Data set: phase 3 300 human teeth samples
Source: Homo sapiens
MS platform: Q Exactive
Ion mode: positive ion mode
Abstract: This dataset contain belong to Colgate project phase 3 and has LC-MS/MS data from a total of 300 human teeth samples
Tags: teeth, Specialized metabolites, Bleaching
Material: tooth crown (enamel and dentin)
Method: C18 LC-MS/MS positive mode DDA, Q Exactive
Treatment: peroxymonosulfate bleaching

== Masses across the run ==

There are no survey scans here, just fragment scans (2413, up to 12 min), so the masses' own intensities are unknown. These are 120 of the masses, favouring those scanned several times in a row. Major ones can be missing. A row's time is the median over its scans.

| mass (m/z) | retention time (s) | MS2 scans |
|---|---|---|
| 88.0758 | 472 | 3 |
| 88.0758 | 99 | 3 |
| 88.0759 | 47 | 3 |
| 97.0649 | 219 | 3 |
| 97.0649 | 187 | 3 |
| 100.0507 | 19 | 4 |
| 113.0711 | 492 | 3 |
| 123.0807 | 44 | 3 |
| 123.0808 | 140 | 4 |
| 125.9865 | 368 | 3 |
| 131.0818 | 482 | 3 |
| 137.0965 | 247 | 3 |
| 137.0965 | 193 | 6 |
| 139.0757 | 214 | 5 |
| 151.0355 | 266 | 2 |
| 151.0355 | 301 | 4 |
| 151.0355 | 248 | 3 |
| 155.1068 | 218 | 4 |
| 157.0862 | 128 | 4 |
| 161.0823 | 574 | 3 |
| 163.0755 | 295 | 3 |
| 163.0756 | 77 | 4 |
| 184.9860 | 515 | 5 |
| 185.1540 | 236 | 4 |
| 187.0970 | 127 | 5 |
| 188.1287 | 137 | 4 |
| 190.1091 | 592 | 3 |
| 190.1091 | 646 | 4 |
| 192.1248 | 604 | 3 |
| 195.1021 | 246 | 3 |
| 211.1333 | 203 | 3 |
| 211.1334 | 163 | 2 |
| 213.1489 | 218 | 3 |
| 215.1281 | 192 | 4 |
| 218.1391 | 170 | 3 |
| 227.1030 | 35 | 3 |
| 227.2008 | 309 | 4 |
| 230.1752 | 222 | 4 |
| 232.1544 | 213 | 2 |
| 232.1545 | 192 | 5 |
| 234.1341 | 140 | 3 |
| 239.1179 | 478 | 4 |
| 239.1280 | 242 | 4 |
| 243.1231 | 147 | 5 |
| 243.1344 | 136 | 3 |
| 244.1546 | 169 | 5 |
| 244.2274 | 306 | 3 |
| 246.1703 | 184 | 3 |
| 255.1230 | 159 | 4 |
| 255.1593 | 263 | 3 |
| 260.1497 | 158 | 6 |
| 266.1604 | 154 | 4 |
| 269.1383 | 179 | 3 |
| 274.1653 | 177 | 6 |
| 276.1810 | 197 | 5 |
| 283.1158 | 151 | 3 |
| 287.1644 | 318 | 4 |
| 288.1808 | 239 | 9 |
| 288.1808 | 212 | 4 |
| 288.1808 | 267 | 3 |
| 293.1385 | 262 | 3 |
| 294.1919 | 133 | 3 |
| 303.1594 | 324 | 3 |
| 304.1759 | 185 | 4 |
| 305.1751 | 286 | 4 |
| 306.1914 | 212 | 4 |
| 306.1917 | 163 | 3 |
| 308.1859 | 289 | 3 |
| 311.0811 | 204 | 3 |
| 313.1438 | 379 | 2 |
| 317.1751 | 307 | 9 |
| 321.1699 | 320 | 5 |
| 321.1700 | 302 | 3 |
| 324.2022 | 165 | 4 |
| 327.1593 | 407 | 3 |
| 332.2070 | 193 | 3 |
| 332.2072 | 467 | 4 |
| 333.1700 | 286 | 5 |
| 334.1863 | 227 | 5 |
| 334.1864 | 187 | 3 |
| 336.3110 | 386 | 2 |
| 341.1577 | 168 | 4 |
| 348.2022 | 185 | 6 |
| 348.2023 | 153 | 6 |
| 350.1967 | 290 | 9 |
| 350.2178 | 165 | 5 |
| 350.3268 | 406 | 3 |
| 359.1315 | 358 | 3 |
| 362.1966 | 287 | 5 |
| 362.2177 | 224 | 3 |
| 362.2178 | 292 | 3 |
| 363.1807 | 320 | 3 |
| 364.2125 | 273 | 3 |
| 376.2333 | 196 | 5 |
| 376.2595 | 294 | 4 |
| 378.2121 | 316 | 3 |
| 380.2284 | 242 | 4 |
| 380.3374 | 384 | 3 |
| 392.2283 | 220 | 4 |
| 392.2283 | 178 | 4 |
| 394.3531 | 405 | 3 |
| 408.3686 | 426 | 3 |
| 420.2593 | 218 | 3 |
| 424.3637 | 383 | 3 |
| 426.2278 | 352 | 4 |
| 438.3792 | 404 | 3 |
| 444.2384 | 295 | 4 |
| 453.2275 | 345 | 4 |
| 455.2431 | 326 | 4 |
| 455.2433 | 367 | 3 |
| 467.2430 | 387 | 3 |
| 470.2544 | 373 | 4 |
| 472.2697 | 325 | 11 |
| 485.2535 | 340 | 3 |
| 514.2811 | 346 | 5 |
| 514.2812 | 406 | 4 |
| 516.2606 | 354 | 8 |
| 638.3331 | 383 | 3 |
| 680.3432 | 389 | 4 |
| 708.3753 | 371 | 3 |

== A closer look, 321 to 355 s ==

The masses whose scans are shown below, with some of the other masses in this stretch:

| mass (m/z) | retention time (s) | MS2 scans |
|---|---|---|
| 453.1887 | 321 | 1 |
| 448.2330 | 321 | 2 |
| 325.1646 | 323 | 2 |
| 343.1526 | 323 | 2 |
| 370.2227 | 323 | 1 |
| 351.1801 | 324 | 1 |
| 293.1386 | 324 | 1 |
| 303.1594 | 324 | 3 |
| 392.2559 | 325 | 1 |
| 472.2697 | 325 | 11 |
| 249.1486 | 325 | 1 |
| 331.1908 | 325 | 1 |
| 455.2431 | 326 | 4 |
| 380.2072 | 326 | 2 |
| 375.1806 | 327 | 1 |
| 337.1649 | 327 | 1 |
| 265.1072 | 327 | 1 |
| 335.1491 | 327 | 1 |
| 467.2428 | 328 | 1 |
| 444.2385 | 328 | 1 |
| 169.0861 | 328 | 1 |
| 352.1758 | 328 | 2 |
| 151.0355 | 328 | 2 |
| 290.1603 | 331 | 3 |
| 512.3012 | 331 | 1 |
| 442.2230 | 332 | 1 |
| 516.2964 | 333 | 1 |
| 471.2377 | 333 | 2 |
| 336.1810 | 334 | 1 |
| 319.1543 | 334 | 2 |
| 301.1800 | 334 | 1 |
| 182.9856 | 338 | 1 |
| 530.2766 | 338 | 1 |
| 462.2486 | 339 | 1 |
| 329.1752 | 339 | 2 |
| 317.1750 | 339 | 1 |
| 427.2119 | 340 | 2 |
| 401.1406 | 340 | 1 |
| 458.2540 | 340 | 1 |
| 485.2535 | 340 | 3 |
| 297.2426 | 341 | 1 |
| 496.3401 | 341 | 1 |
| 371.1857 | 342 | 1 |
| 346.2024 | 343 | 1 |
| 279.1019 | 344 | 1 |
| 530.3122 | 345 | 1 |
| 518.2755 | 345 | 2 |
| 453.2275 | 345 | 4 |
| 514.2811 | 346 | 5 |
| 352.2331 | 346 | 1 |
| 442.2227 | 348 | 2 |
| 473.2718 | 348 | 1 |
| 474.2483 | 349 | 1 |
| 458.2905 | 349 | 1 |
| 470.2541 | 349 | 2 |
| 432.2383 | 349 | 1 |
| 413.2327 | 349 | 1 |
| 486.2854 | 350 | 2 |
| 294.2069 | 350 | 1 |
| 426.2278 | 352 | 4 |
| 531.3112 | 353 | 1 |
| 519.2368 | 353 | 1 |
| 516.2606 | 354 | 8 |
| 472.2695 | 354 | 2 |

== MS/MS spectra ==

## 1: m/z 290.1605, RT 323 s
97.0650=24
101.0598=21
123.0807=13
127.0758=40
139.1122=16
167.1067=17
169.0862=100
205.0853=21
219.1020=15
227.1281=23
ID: Likely formula C13H20O6 ([M+NH4]+, ion C13H24NO6+). (p = 0.89).
Chance of each structure for C13H20O6 [M+NH4]+: 5% 6,8-dioxotridecanedioic acid, O=C(O)CCCCC(=O)CC(=O)CCCCC(=O)O; 3% CCC1CC(=O)OC(C)CC(=O)OC(C)CC(=O)O1; 3% CC(C)(CC(=O)CC(=O)CC(C)(C)C(=O)O)C(=O)O (in silico); 89% not listed

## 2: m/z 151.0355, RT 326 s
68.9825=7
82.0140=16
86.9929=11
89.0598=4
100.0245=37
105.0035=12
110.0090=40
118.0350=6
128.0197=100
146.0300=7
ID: Reads as magnesium adduct ion (MgC5H7N2O2+). (p = 0.79)

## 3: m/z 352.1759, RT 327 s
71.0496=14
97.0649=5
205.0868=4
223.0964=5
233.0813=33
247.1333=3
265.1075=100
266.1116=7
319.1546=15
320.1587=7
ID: The ion is C18H26NO6+. (p = 0.92)

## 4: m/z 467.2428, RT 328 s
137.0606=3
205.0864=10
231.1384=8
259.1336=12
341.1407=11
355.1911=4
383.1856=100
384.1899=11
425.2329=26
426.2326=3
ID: Precursor loses C2H2O to 425.2329. Best ion formula, uncertain: C28H35O6+. (p = 0.84)

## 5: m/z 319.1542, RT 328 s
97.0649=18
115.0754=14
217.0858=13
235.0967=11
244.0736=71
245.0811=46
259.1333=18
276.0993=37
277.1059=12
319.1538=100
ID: The ion is C18H23O5+. (p = 0.99)

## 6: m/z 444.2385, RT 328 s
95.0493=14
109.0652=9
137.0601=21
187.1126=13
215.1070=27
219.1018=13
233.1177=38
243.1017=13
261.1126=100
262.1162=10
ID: Likely formula C25H30O6 ([M+NH4]+, ion C25H34NO6+). (p = 0.85)

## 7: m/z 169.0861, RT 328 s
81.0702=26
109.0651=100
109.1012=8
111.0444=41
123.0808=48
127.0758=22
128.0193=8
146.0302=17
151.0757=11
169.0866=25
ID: The ion is C9H13O3+. (p = 1.00)

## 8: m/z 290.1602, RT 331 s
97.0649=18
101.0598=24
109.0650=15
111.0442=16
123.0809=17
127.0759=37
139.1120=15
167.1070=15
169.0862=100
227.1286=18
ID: The ion is C13H24NO6+. (p = 0.99)

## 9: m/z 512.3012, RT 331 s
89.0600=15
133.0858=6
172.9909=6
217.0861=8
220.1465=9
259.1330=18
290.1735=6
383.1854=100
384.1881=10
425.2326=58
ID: Best ion formula, uncertain: C30H42NO6+. Another ion of the same compound would help confirm this. (p = 0.76)

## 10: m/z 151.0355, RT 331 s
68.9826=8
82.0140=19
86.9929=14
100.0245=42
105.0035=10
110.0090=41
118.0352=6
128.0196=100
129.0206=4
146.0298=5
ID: Reads as magnesium adduct ion (MgC5H7N2O2+). (p = 0.79)

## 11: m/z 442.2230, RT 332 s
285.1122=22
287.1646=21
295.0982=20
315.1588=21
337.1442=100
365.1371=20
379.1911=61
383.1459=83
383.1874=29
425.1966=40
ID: Precursor loses NH3 to 425.1966. Likely formula C25H28O6 ([M+NH4]+, ion C25H32NO6+). (p = 0.84)

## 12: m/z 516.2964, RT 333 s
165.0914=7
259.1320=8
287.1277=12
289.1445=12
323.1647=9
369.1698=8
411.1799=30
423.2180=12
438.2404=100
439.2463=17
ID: Best ion formula, uncertain: C29H42NO7+. (p = 0.71)

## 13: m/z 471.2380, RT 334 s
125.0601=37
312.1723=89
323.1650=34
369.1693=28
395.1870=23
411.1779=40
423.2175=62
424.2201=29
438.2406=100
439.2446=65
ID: Best ion formula, uncertain: C27H35O7+. Another ion of the same compound would help confirm this. (p = 0.54)

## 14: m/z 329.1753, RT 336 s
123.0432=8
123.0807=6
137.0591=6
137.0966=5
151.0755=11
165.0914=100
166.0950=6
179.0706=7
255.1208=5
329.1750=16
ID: The ion is C20H25O4+. (p = 1.00)

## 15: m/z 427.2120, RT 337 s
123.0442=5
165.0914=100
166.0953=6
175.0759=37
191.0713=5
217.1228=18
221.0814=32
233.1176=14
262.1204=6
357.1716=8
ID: Level 4: C25H31O6+.

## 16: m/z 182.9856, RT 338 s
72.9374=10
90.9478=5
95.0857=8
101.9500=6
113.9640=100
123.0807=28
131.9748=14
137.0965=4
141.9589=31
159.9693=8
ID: Likely inorganic or metal-containing ion. (p = 0.80)

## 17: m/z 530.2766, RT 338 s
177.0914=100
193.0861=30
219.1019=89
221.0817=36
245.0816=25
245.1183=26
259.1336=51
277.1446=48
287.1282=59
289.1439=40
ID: Ranked ion formulas (unconfirmed): C29H40NO8+, score 0.53. Top candidate: [M+NH4]+ of C29H36O8.

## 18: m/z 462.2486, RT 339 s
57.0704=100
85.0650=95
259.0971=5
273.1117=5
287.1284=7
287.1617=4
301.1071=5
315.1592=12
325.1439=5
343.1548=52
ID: Best ion formula, uncertain: C25H36NO7+. (p = 0.52)

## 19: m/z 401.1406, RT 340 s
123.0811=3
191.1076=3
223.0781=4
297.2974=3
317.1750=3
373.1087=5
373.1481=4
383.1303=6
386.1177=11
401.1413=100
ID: Precursor loses H2O to 383.1303, C2H4 to 373.1087.

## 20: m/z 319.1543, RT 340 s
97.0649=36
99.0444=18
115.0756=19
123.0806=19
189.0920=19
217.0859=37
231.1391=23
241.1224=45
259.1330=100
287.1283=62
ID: The ion is C18H23O5+. (p = 1.00)

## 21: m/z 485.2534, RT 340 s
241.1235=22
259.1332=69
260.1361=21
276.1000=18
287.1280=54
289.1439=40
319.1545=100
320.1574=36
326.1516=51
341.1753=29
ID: Best ion formula, uncertain: C28H37O7+. (p = 0.75)

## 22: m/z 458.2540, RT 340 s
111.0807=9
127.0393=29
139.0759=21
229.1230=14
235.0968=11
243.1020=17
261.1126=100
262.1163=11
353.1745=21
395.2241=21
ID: Best ion formula, uncertain: C26H36NO6+. (p = 0.81)

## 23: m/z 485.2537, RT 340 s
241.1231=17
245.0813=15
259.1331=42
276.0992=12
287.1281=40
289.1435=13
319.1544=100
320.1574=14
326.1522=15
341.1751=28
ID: Best ion formula, uncertain: C28H37O7+. (p = 0.75)

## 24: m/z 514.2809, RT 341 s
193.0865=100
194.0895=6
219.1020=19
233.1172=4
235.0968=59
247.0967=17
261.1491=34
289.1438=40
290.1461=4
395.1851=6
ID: Best ion formula, uncertain: C29H40NO7+. (p = 0.58)

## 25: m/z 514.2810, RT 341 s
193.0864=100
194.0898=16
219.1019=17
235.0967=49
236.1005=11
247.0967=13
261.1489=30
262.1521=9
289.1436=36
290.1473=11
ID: Best ion formula, uncertain: C29H40NO7+. (p = 0.58)

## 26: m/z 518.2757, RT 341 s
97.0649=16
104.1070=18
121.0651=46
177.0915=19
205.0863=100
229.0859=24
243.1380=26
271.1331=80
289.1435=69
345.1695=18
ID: Likely formula C28H36O8 ([M+NH4]+, ion C28H40NO8+). A better scan would help confirm this. (p = 0.74)

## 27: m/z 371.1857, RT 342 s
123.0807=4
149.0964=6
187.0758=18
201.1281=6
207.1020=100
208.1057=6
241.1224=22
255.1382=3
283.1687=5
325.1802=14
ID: The ion is C22H27O5+. (p = 0.99)

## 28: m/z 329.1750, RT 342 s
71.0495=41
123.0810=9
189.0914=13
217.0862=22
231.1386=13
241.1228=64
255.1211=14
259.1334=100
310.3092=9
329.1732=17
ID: Likely formula C20H24O4 ([M+H]+, ion C20H25O4+). (p = 0.85)

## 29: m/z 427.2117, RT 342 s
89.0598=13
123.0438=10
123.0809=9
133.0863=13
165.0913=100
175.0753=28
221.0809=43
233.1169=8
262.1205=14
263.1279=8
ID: Low-mass fragments fit 133.0863 C6H13O3+, 89.0598 C4H9O2+. Ranked ion formulas (unconfirmed): C25H31O6+, score 0.79.

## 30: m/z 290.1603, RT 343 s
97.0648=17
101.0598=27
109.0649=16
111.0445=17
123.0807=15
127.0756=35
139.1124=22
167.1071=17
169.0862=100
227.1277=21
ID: Likely formula C13H20O6 ([M+NH4]+, ion C13H24NO6+). (p = 0.90).
Chance of each structure for C13H20O6 [M+NH4]+: 5% 6,8-dioxotridecanedioic acid, O=C(O)CCCCC(=O)CC(=O)CCCCC(=O)O; 3% CCC1CC(=O)OC(C)CC(=O)OC(C)CC(=O)O1; 3% CC(C)(CC(=O)CC(=O)CC(C)(C)C(=O)O)C(=O)O (in silico); 89% not listed

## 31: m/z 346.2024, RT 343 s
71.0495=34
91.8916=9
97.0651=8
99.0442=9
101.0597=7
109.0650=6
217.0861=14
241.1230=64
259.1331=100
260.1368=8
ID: Best ion formula, uncertain: C20H28NO4+. (p = 0.62).
Chance of each structure for C20H24O4 [M+NH4]+: 7% (4-butanoyloxy-2,3-dimethylnaphthalen-1-yl) butanoate, CCCC(=O)Oc1c(C)c(C)c(OC(=O)CCC)c2ccccc12; 6% Cc1c(C)c(OC(=O)C(C)C)c2ccccc2c1OC(=O)C(C)C; 3% CCc1cc(OC(=O)C(C)C)c2ccccc2c1OC(=O)C(C)C; 84% not listed

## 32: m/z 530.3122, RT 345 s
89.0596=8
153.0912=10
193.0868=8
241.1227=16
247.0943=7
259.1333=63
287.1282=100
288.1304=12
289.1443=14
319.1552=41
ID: Likely formula C30H40O7 ([M+NH4]+, ion C30H44NO7+). (p = 0.76)

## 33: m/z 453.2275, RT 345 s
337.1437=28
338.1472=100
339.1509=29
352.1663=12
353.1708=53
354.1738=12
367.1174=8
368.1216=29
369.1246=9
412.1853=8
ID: Best ion formula, uncertain: C27H33O6+. A better scan would help confirm this. Some main peaks are unassigned, so the spectrum may be mixed.

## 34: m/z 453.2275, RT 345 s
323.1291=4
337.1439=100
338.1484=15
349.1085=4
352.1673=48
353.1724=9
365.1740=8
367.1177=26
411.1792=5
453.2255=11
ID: Likely formula C27H32O6 ([M+H]+, ion C27H33O6+). (p = 0.89)

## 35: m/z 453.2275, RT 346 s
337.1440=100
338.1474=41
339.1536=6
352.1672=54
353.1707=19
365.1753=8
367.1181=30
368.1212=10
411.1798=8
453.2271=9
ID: Likely formula C27H32O6 ([M+H]+, ion C27H33O6+). (p = 0.89)

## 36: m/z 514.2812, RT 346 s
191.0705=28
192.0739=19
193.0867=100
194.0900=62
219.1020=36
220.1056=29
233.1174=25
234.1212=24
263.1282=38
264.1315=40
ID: Best ion formula, uncertain: C29H40NO7+. Another ion of the same compound would help confirm this. (p = 0.53)

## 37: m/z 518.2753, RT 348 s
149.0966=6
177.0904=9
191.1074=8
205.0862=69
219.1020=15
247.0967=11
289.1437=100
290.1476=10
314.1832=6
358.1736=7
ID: Likely formula C28H36O8 ([M+NH4]+, ion C28H40NO8+). (p = 0.85)

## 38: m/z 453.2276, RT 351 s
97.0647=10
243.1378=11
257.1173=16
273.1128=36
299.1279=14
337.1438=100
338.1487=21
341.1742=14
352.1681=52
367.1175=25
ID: Likely formula C27H32O6 ([M+H]+, ion C27H33O6+). (p = 0.81)

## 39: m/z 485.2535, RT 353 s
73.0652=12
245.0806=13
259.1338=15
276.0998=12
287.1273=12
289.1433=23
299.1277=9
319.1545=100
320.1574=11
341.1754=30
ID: Best ion formula, uncertain: C28H37O7+. (p = 0.75)

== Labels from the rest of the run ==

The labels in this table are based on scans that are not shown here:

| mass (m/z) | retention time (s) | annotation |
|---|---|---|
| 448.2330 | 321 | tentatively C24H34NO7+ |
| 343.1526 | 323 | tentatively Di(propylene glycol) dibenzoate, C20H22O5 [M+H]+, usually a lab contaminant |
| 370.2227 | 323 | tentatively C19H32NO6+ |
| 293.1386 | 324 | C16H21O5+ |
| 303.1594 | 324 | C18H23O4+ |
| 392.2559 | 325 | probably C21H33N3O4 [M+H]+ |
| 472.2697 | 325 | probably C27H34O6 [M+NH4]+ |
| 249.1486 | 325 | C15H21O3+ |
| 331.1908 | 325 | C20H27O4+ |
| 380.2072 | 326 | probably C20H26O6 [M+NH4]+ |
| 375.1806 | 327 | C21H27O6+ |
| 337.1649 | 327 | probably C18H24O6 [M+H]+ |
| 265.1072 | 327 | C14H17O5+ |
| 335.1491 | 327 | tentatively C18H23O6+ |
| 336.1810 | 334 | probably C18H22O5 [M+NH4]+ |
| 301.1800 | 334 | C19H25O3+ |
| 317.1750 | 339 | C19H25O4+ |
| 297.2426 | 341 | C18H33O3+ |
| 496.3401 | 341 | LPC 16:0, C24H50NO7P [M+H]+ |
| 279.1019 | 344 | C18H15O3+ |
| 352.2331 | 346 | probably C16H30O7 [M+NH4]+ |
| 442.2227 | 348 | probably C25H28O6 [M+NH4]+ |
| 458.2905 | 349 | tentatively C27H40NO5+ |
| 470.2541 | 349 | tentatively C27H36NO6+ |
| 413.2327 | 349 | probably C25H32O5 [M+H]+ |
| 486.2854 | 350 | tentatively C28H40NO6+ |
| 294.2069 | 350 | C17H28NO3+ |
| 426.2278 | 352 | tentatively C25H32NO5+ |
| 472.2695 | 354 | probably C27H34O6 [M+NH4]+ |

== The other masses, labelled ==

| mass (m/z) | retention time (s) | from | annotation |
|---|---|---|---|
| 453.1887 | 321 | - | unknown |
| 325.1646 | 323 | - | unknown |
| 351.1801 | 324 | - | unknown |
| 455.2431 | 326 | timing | probably [M+H]+ of the molecule that gives 472.2697 (C27H34O6) |
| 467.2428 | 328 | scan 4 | tentatively C28H35O6+ |
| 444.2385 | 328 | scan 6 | probably C25H30O6 [M+NH4]+ |
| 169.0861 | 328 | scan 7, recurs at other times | C9H13O3+ (perhaps background, or a peak's tail) |
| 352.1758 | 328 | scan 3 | C18H26NO6+ |
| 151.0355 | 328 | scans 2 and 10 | probably a magnesium adduct ion |
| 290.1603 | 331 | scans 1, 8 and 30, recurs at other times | probably C13H20O6 [M+NH4]+ (perhaps background, or a peak's tail) |
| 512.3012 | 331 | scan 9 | tentatively C30H42NO6+ |
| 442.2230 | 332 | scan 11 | probably C25H28O6 [M+NH4]+ |
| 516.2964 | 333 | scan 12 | tentatively C29H42NO7+ |
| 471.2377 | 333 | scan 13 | tentatively C27H35O7+ |
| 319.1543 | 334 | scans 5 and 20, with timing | probably [M+H]+ of the molecule that gives 336.1810 (C18H22O5) |
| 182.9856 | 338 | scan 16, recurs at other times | probably an inorganic or metal-containing ion (perhaps background, or a peak's tail) |
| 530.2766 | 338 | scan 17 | unknown |
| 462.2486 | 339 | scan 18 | tentatively C25H36NO7+ |
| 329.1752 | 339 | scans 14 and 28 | probably C20H24O4 [M+H]+ |
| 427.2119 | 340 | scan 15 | C25H31O6+ |
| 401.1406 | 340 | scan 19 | unknown |
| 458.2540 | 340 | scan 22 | tentatively C26H36NO6+ |
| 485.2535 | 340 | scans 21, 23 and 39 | tentatively C28H37O7+ |
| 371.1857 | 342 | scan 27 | C22H27O5+ |
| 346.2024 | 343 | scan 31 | tentatively C20H28NO4+ |
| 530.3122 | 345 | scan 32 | probably C30H40O7 [M+NH4]+ |
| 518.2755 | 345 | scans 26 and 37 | probably C28H36O8 [M+NH4]+ |
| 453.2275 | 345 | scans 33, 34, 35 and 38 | probably C27H32O6 [M+H]+ |
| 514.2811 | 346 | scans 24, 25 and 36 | tentatively C29H40NO7+ |
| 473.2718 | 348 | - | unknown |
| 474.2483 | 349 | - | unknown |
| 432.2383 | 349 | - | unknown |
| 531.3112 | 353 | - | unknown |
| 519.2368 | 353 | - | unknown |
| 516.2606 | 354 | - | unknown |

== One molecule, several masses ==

- At 325 s, 2 masses probably come from one molecule, C27H34O6: 472.2697 [M+NH4]+ and 455.2431 [M+H]+.
- At 334 s, 2 masses probably come from one molecule, C18H22O5: 336.1810 [M+NH4]+ and 319.1543 [M+H]+.